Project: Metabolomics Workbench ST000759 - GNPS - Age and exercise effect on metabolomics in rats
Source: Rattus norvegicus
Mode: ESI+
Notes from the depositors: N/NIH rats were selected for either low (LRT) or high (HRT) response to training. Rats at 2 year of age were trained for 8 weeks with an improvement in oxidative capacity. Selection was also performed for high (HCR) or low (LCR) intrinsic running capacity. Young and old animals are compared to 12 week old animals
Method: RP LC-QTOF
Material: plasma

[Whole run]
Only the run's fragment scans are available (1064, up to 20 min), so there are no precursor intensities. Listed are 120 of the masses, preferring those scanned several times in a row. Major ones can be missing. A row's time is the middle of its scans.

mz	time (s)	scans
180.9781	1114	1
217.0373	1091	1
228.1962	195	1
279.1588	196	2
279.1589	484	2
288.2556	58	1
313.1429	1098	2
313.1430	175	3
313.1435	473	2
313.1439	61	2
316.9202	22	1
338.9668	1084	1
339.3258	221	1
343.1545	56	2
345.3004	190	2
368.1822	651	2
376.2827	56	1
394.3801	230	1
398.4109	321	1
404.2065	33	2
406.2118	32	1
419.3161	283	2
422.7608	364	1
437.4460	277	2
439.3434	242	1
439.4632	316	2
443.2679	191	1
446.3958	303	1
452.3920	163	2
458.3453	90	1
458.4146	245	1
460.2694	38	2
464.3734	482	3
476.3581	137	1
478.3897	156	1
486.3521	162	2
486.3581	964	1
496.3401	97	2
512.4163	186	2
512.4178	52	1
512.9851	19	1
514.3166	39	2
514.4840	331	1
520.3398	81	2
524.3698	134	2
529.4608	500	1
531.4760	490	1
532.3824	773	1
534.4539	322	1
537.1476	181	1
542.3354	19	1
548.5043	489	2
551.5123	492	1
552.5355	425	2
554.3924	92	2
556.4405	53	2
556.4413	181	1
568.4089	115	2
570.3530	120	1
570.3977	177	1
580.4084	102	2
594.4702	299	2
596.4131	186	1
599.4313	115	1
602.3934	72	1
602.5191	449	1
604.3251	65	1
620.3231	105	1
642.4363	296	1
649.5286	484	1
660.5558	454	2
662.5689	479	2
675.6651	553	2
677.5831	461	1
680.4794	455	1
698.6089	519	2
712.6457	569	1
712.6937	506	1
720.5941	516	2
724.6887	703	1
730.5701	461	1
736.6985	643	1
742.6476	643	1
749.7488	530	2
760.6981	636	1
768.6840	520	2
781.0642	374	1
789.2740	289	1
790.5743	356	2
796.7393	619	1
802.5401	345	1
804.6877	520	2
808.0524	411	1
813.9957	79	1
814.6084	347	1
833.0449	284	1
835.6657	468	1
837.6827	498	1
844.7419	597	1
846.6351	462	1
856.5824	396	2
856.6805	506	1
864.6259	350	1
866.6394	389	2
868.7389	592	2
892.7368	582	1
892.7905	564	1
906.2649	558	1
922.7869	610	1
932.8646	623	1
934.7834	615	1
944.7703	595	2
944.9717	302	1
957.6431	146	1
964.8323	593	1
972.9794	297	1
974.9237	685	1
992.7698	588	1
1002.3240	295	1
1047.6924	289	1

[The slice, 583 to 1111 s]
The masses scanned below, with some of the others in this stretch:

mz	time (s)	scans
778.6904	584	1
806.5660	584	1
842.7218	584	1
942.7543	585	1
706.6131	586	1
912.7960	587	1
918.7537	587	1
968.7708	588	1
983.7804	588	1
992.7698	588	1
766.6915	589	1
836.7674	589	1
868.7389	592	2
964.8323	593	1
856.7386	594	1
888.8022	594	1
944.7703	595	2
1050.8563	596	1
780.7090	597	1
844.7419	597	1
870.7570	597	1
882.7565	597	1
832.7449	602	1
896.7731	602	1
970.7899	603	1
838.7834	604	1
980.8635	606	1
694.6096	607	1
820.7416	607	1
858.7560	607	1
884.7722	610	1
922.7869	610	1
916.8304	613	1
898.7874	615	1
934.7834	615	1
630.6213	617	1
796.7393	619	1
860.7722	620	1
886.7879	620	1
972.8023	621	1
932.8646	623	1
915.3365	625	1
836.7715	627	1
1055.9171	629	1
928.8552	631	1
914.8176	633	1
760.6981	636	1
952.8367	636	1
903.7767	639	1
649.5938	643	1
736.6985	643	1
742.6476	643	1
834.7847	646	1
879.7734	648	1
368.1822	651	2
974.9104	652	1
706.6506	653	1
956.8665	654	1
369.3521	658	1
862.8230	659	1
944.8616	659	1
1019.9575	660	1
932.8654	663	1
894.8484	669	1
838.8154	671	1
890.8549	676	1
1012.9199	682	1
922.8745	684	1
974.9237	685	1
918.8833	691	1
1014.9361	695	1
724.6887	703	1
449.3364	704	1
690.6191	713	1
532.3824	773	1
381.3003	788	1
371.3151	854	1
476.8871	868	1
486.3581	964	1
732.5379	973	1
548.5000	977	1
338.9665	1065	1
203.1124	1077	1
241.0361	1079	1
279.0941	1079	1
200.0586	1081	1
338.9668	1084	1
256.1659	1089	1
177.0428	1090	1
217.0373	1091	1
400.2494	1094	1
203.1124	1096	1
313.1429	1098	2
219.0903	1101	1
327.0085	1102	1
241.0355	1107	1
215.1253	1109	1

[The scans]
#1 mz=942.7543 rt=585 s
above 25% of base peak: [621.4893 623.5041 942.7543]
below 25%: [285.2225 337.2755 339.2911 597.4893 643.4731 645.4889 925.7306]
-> triacylglycerol; TG 58:11; C61H96O6; [M+NH4]+.
Peaks: 285.2225 C20H29O+; 337.2755 C21H37O3+; 339.2911 C21H39O3+; 597.4893 C39H65O4+; 621.4893 C41H65O4+; 623.5041 C41H67O4+; 643.4731 C43H63O4+; 645.4889 C43H65O4+; 925.7306 C61H97O6+; 942.7543 C61H100NO6+ (precursor)

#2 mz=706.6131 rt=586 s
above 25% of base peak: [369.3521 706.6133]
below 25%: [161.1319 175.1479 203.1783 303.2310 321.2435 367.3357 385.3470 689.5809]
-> [M+NH4]+ of CE 20:4;O, C47H76O3. Estimated probability 0.94.
Peaks: 161.1319 C12H17+; 321.2435 C20H33O3+; 367.3357 C27H43+; 369.3521 C27H45+; 385.3470 C27H45O+; 706.6133 C47H80NO3+ (precursor)

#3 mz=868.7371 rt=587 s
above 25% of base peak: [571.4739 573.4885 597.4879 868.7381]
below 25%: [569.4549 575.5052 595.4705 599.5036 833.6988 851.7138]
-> Lipid: TG 52:6 (C55H94O6, [M+NH4]+).
Peaks: 569.4549 C37H61O4+; 571.4739 C37H63O4+; 573.4885 C37H65O4+; 575.5052 C37H67O4+; 595.4705 C39H63O4+; 597.4879 C39H65O4+; 599.5036 C39H67O4+; 833.6988 C55H93O5+; 851.7138 C55H95O6+; 868.7381 C55H98NO6+ (precursor)

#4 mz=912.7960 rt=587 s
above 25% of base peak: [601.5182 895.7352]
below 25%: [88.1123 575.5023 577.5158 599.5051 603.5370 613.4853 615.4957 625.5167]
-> Likely formula C58H102O6 ([M+NH4]+, ion C58H106NO6+). Estimated probability 0.98.
Peaks: 601.5182 C39H69O4+; 603.5370 C39H71O4+; 625.5167 C41H69O4+

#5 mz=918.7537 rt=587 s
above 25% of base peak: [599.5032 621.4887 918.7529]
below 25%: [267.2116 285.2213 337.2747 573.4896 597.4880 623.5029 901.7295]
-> triacylglycerol; TG 56:9; C59H96O6; [M+NH4]+.
Peaks: 267.2116 C20H27+; 285.2213 C20H29O+; 337.2747 C21H37O3+; 573.4896 C37H65O4+; 597.4880 C39H65O4+; 599.5032 C39H67O4+; 621.4887 C41H65O4+; 623.5029 C41H67O4+; 901.7295 C59H97O6+; 918.7529 C59H100NO6+ (precursor)

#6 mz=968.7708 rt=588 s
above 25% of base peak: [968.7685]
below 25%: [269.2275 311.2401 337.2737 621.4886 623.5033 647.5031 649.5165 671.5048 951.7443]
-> triacylglycerol; TG 60:12; C63H98O6; [M+NH4]+.
Peaks: 269.2275 C20H29+; 337.2737 C21H37O3+; 621.4886 C41H65O4+; 623.5033 C41H67O4+; 647.5031 C43H67O4+; 649.5165 C43H69O4+; 671.5048 C45H67O4+; 951.7443 C63H99O6+; 968.7685 C63H102NO6+ (precursor)

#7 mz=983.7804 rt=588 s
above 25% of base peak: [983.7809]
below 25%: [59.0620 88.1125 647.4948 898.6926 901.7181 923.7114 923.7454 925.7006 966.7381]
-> The ion is C63H103N2O6+. Another ion of the same compound would help confirm this. Estimated probability 0.95.
Peaks: 88.1125 C5H14N+; 898.6926 C58H92NO6+; 901.7181 C61H93N2O3+; 923.7114 C61H95O6+; 923.7454 C62H99O5+; 925.7006 C59H93N2O6+; 983.7809 C63H103N2O6+ (precursor)

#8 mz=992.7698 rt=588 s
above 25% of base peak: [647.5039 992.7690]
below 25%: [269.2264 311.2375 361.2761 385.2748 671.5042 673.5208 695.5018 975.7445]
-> triacylglycerol; TG 62:14; C65H98O6; [M+NH4]+. Sum composition; the individual chains are not resolved.
Peaks: 361.2761 C23H37O3+; 385.2748 C25H37O3+; 647.5039 C43H67O4+; 671.5042 C45H67O4+; 695.5018 C47H67O4+; 975.7445 C65H99O6+; 992.7690 C65H102NO6+ (precursor)

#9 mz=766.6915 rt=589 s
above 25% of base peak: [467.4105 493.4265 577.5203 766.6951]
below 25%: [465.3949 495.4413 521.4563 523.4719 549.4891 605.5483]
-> triacylglycerol; TG 44:1; C47H88O6; [M+NH4]+.
Peaks: 465.3949 C29H53O4+; 467.4105 C29H55O4+; 493.4265 C31H57O4+; 495.4413 C31H59O4+; 521.4563 C33H61O4+; 523.4719 C33H63O4+; 549.4891 C35H65O4+; 577.5203 C37H69O4+; 605.5483 C39H73O4+; 766.6951 C47H92NO6+ (precursor)

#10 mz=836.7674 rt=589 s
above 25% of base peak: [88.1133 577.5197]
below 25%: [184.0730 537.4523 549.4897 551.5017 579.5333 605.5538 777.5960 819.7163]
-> The ion is C52H102NO6+. Estimated probability 0.99. Likely class: Glycerolipids.
Peaks: 549.4897 C35H65O4+; 551.5017 C35H67O4+; 577.5197 C37H69O4+; 579.5333 C37H71O4+; 605.5538 C39H73O4+

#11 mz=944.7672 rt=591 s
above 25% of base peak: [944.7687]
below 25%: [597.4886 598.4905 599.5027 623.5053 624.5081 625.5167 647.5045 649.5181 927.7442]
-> [M+NH4]+ of TG 58:10, C61H98O6 (rule-based lipid annotation).
Peaks: 597.4886 C39H65O4+; 599.5027 C39H67O4+; 623.5053 C41H67O4+; 625.5167 C41H69O4+; 647.5045 C43H67O4+; 649.5181 C43H69O4+; 927.7442 C61H99O6+; 944.7687 C61H102NO6+ (precursor)

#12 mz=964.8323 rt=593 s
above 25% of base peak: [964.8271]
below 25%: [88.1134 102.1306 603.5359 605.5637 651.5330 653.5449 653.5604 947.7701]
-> The ion is C62H110NO6+. Estimated probability 0.93. Likely class: Glycerolipids.
Peaks: 603.5359 C39H71O4+; 605.5637 C43H73O+; 651.5330 C43H71O4+; 964.8271 C62H110NO6+ (precursor)

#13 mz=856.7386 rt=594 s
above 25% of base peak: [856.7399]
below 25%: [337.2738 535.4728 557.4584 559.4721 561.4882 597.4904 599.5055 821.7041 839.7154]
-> [M+NH4]+ of TG 51:5, C54H94O6 (rule-based lipid annotation).
Peaks: 337.2738 C21H37O3+; 535.4728 C34H63O4+; 557.4584 C36H61O4+; 559.4721 C36H63O4+; 561.4882 C36H65O4+; 597.4904 C39H65O4+; 599.5055 C39H67O4+; 821.7041 C54H93O5+; 839.7154 C54H95O6+; 856.7399 C54H98NO6+ (precursor)

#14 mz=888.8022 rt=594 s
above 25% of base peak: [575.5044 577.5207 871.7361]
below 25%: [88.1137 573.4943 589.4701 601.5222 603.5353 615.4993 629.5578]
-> The ion is C56H106NO6+. Estimated probability 0.91.
Peaks: 575.5044 C37H67O4+; 577.5207 C37H69O4+; 601.5222 C39H69O4+; 603.5353 C39H71O4+

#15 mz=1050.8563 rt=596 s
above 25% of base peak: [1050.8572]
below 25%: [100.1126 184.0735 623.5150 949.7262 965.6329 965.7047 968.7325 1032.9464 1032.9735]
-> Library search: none. No formula scored well. Fragments with one fitting formula: 100.1126 C6H14N+.

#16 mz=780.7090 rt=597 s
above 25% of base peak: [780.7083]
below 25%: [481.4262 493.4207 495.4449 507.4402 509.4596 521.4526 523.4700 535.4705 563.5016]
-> triacylglycerol; TG 45:1; C48H90O6; [M+NH4]+.
Peaks: 481.4262 C30H57O4+; 495.4449 C31H59O4+; 507.4402 C32H59O4+; 509.4596 C32H61O4+; 523.4700 C33H63O4+; 535.4705 C34H63O4+; 563.5016 C36H67O4+; 780.7083 C48H94NO6+ (precursor)

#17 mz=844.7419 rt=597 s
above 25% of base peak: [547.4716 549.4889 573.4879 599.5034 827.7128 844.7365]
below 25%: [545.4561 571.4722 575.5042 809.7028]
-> [M+NH4]+ of TG 50:4, C53H94O6 (rule-based lipid annotation).
Peaks: 545.4561 C35H61O4+; 547.4716 C35H63O4+; 549.4889 C35H65O4+; 571.4722 C37H63O4+; 573.4879 C37H65O4+; 575.5042 C37H67O4+; 599.5034 C39H67O4+; 809.7028 C53H93O5+; 827.7128 C53H95O6+; 844.7365 C53H98NO6+ (precursor)

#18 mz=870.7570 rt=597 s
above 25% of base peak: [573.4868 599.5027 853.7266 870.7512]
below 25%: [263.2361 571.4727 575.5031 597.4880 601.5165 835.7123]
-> Level 3: TG 52:5 | C55H96O6 | [M+NH4]+.
Peaks: 263.2361 C18H31O+; 571.4727 C37H63O4+; 573.4868 C37H65O4+; 575.5031 C37H67O4+; 597.4880 C39H65O4+; 599.5027 C39H67O4+; 601.5165 C39H69O4+; 835.7123 C55H95O5+; 853.7266 C55H97O6+; 870.7512 C55H100NO6+ (precursor)

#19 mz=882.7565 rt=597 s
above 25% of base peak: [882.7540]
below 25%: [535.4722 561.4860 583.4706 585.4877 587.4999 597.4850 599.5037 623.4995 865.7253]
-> Level 3: TG 53:6 | C56H96O6 | [M+NH4]+.
Peaks: 535.4722 C34H63O4+; 561.4860 C36H65O4+; 583.4706 C38H63O4+; 585.4877 C38H65O4+; 587.4999 C38H67O4+; 597.4850 C39H65O4+; 599.5037 C39H67O4+; 865.7253 C56H97O6+; 882.7540 C56H100NO6+ (precursor)

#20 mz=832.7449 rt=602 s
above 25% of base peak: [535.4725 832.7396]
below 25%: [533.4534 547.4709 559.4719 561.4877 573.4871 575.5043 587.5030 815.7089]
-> Ion formula probably C52H98NO6+.
Peaks: 533.4534 C34H61O4+; 535.4725 C34H63O4+; 547.4709 C35H63O4+; 559.4719 C36H63O4+; 561.4877 C36H65O4+; 573.4871 C37H65O4+; 575.5043 C37H67O4+; 587.5030 C38H67O4+; 815.7089 C52H95O6+; 832.7396 C52H98NO6+ (precursor)

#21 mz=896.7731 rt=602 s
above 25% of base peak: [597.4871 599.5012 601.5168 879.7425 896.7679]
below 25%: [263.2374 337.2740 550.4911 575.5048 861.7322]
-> triacylglycerol; TG 54:6; C57H98O6; [M+NH4]+.
Peaks: 263.2374 C18H31O+; 337.2740 C21H37O3+; 575.5048 C37H67O4+; 597.4871 C39H65O4+; 599.5012 C39H67O4+; 601.5168 C39H69O4+; 861.7322 C57H97O5+; 879.7425 C57H99O6+; 896.7679 C57H102NO6+ (precursor)

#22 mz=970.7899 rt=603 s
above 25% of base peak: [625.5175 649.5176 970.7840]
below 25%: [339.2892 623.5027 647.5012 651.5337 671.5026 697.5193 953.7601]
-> Level 3: TG 60:11 | C63H100O6 | [M+NH4]+.
Peaks: 339.2892 C21H39O3+; 623.5027 C41H67O4+; 625.5175 C41H69O4+; 647.5012 C43H67O4+; 649.5176 C43H69O4+; 651.5337 C43H71O4+; 671.5026 C45H67O4+; 697.5193 C47H69O4+; 953.7601 C63H101O6+; 970.7840 C63H104NO6+ (precursor)

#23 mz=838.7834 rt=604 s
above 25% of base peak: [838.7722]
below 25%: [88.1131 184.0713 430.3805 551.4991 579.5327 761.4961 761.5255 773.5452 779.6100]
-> Level 4: C52H104NO6+.
Peaks: 88.1131 C5H14N+; 430.3805 C29H50O2+•; 579.5327 C37H71O4+

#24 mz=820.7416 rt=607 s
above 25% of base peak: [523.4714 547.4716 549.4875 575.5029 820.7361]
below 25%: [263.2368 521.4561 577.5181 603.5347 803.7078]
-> [M+NH4]+ of TG 48:2, C51H94O6 (rule-based lipid annotation). Only the total of carbons and double bonds is known.
Peaks: 263.2368 C18H31O+; 521.4561 C33H61O4+; 523.4714 C33H63O4+; 547.4716 C35H63O4+; 549.4875 C35H65O4+; 575.5029 C37H67O4+; 577.5181 C37H69O4+; 603.5347 C39H71O4+; 803.7078 C51H95O6+; 820.7361 C51H98NO6+ (precursor)

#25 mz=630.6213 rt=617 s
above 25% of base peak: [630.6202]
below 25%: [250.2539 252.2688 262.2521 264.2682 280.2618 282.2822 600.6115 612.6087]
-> The ion is C42H80NO2+. Estimated probability 1.00.
Peaks: 250.2539 C17H32N+; 252.2688 C17H34N+; 262.2521 C18H32N+; 264.2682 C18H34N+; 280.2618 C18H34NO+; 600.6115 C41H78NO+; 612.6087 C42H78NO+; 630.6202 C42H80NO2+ (precursor)

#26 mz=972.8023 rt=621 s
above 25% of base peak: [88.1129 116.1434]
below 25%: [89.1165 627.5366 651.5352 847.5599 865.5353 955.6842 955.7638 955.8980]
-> The ion is C63H106NO6+. Estimated probability 0.92. Likely class: Glycerolipids.
Peaks: 627.5366 C41H71O4+; 651.5352 C43H71O4+

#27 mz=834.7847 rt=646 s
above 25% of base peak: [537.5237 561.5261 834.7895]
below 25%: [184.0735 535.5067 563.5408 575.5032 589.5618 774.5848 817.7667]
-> Likely formula C53H100O5 ([M+NH4]+, ion C53H104NO5+). A better scan would help confirm this. Estimated probability 0.76.
Peaks: 535.5067 C35H67O3+; 537.5237 C35H69O3+; 561.5261 C37H69O3+; 563.5408 C37H71O3+; 817.7667 C53H101O5+; 834.7895 C53H104NO5+ (precursor)

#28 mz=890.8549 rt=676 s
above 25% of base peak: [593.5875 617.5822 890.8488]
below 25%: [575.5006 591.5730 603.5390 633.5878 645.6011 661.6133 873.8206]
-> The ion is C57H112NO5+. Another ion of the same compound would help confirm this. Estimated probability 0.95.
Peaks: 591.5730 C39H75O3+; 593.5875 C39H77O3+; 661.6133 C43H81O4+; 890.8488 C57H112NO5+ (precursor)

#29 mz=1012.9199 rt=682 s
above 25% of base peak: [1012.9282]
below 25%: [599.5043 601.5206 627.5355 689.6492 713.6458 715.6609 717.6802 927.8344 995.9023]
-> Ion formula probably C65H122NO6+.
Peaks: 599.5043 C39H67O4+; 601.5206 C39H69O4+; 627.5355 C41H71O4+; 689.6492 C45H85O4+; 713.6458 C47H85O4+; 715.6609 C47H87O4+; 717.6802 C47H89O4+; 927.8344 C60H111O6+; 995.9023 C65H119O6+; 1012.9282 C65H122NO6+ (precursor)

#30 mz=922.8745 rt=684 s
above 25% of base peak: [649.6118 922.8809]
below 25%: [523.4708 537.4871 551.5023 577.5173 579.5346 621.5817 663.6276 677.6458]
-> Likely formula C58H112O6 ([M+NH4]+, ion C58H116NO6+). Estimated probability 0.99. Likely class: Glycerolipids.
Peaks: 523.4708 C33H63O4+; 537.4871 C34H65O4+; 551.5023 C35H67O4+; 579.5346 C37H71O4+; 621.5817 C40H77O4+; 649.6118 C42H81O4+; 663.6276 C43H83O4+; 677.6458 C44H85O4+; 922.8809 C58H116NO6+ (precursor)

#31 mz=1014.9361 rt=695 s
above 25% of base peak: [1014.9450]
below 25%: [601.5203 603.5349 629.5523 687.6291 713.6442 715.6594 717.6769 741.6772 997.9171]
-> Ion formula probably C65H124NO6+.
Peaks: 601.5203 C39H69O4+; 603.5349 C39H71O4+; 629.5523 C41H73O4+; 687.6291 C45H83O4+; 713.6442 C47H85O4+; 715.6594 C47H87O4+; 717.6769 C47H89O4+; 741.6772 C49H89O4+; 997.9171 C65H121O6+; 1014.9450 C65H124NO6+ (precursor)

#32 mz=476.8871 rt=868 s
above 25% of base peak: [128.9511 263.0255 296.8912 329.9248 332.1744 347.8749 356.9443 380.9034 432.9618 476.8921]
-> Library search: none. No formula scored well.

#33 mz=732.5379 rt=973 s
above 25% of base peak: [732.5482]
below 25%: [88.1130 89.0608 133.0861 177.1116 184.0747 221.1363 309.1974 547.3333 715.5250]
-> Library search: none. No formula scored well. Fragments with one fitting formula: 89.0608 C4H9O2+, 88.1130 C5H14N+.

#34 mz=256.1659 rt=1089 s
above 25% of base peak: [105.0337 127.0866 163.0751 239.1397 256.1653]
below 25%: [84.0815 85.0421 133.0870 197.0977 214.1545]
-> Ion formula probably C12H22N3O3+. Estimated probability 0.87.
Peaks: 84.0815 C5H10N+; 105.0337 C7H5O+; 127.0866 C6H11N2O+; 163.0751 C10H11O2+; 214.1545 C10H20N3O2+; 239.1397 C12H19N2O3+; 256.1653 C12H22N3O3+ (precursor)

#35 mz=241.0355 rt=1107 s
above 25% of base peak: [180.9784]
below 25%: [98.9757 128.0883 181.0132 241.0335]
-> The ion is best explained as C8H9ClF3N2O+.
Peaks: 180.9784 C5HClF3N2+; 241.0335 C8H9ClF3N2O+ (precursor)

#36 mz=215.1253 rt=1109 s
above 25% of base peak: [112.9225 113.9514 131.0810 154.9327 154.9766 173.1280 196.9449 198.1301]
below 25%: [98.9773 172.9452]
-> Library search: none. No formula scored well.

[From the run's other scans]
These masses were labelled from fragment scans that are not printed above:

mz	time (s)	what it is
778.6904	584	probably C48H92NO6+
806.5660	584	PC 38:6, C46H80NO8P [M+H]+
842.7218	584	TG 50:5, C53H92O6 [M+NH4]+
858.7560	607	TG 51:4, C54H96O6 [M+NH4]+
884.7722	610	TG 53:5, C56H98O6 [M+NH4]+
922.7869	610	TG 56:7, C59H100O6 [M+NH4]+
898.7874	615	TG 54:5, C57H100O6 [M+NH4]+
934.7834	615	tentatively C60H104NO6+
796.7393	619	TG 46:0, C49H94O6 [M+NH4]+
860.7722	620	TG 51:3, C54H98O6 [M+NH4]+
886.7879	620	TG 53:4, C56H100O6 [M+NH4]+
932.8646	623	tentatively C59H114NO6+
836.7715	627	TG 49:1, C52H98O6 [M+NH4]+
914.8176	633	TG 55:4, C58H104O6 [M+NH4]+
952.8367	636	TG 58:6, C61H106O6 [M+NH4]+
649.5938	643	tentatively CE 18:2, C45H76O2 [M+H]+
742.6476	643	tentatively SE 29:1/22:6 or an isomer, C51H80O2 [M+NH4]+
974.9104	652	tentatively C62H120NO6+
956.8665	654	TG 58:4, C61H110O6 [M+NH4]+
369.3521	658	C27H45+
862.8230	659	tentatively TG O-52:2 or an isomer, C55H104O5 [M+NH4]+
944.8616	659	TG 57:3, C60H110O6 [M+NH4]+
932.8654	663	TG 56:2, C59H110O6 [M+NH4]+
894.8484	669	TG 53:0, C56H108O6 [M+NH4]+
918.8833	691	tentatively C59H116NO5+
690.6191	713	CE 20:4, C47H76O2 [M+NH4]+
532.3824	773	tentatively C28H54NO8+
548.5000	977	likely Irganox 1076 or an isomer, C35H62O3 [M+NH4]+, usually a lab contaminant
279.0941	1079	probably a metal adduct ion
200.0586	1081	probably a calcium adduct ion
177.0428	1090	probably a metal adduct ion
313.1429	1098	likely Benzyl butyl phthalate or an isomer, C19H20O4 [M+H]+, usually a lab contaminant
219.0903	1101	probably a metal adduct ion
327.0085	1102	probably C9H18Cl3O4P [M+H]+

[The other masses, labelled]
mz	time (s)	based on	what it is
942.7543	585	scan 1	TG 58:11, C61H96O6 [M+NH4]+
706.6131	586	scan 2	CE 20:4;O, C47H76O3 [M+NH4]+
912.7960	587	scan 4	probably C58H102O6 [M+NH4]+
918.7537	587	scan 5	TG 56:9, C59H96O6 [M+NH4]+
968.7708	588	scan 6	TG 60:12, C63H98O6 [M+NH4]+
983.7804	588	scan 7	probably C63H103N2O6+
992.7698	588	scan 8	TG 62:14, C65H98O6 [M+NH4]+
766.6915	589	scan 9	TG 44:1, C47H88O6 [M+NH4]+
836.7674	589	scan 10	C52H102NO6+
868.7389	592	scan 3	TG 52:6, C55H94O6 [M+NH4]+
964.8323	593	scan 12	C62H110NO6+
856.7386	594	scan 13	TG 51:5, C54H94O6 [M+NH4]+
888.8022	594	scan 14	C56H106NO6+
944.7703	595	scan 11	TG 58:10, C61H98O6 [M+NH4]+
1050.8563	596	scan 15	no label
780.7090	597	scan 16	TG 45:1, C48H90O6 [M+NH4]+
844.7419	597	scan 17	TG 50:4, C53H94O6 [M+NH4]+
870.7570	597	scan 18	TG 52:5, C55H96O6 [M+NH4]+
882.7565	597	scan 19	TG 53:6, C56H96O6 [M+NH4]+
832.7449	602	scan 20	tentatively C52H98NO6+
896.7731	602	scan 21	TG 54:6, C57H98O6 [M+NH4]+
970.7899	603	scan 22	TG 60:11, C63H100O6 [M+NH4]+
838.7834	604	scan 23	C52H104NO6+
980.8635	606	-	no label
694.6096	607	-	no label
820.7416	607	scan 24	TG 48:2, C51H94O6 [M+NH4]+
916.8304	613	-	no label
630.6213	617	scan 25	C42H80NO2+
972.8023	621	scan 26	C63H106NO6+
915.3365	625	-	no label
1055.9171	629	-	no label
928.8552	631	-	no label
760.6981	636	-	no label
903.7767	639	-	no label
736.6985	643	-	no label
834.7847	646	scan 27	probably C53H100O5 [M+NH4]+
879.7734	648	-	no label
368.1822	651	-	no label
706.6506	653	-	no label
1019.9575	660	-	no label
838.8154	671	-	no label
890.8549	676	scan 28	probably C57H112NO5+
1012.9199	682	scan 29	tentatively C65H122NO6+
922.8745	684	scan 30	probably C58H112O6 [M+NH4]+
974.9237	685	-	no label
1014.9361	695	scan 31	tentatively C65H124NO6+
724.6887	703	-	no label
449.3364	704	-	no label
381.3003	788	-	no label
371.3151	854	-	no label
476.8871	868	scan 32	no label
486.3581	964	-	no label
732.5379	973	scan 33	no label
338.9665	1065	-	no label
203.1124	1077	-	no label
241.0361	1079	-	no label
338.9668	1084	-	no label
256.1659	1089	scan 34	tentatively C12H22N3O3+
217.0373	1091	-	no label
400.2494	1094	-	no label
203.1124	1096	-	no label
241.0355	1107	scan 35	C8H9ClF3N2O+
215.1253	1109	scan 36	no label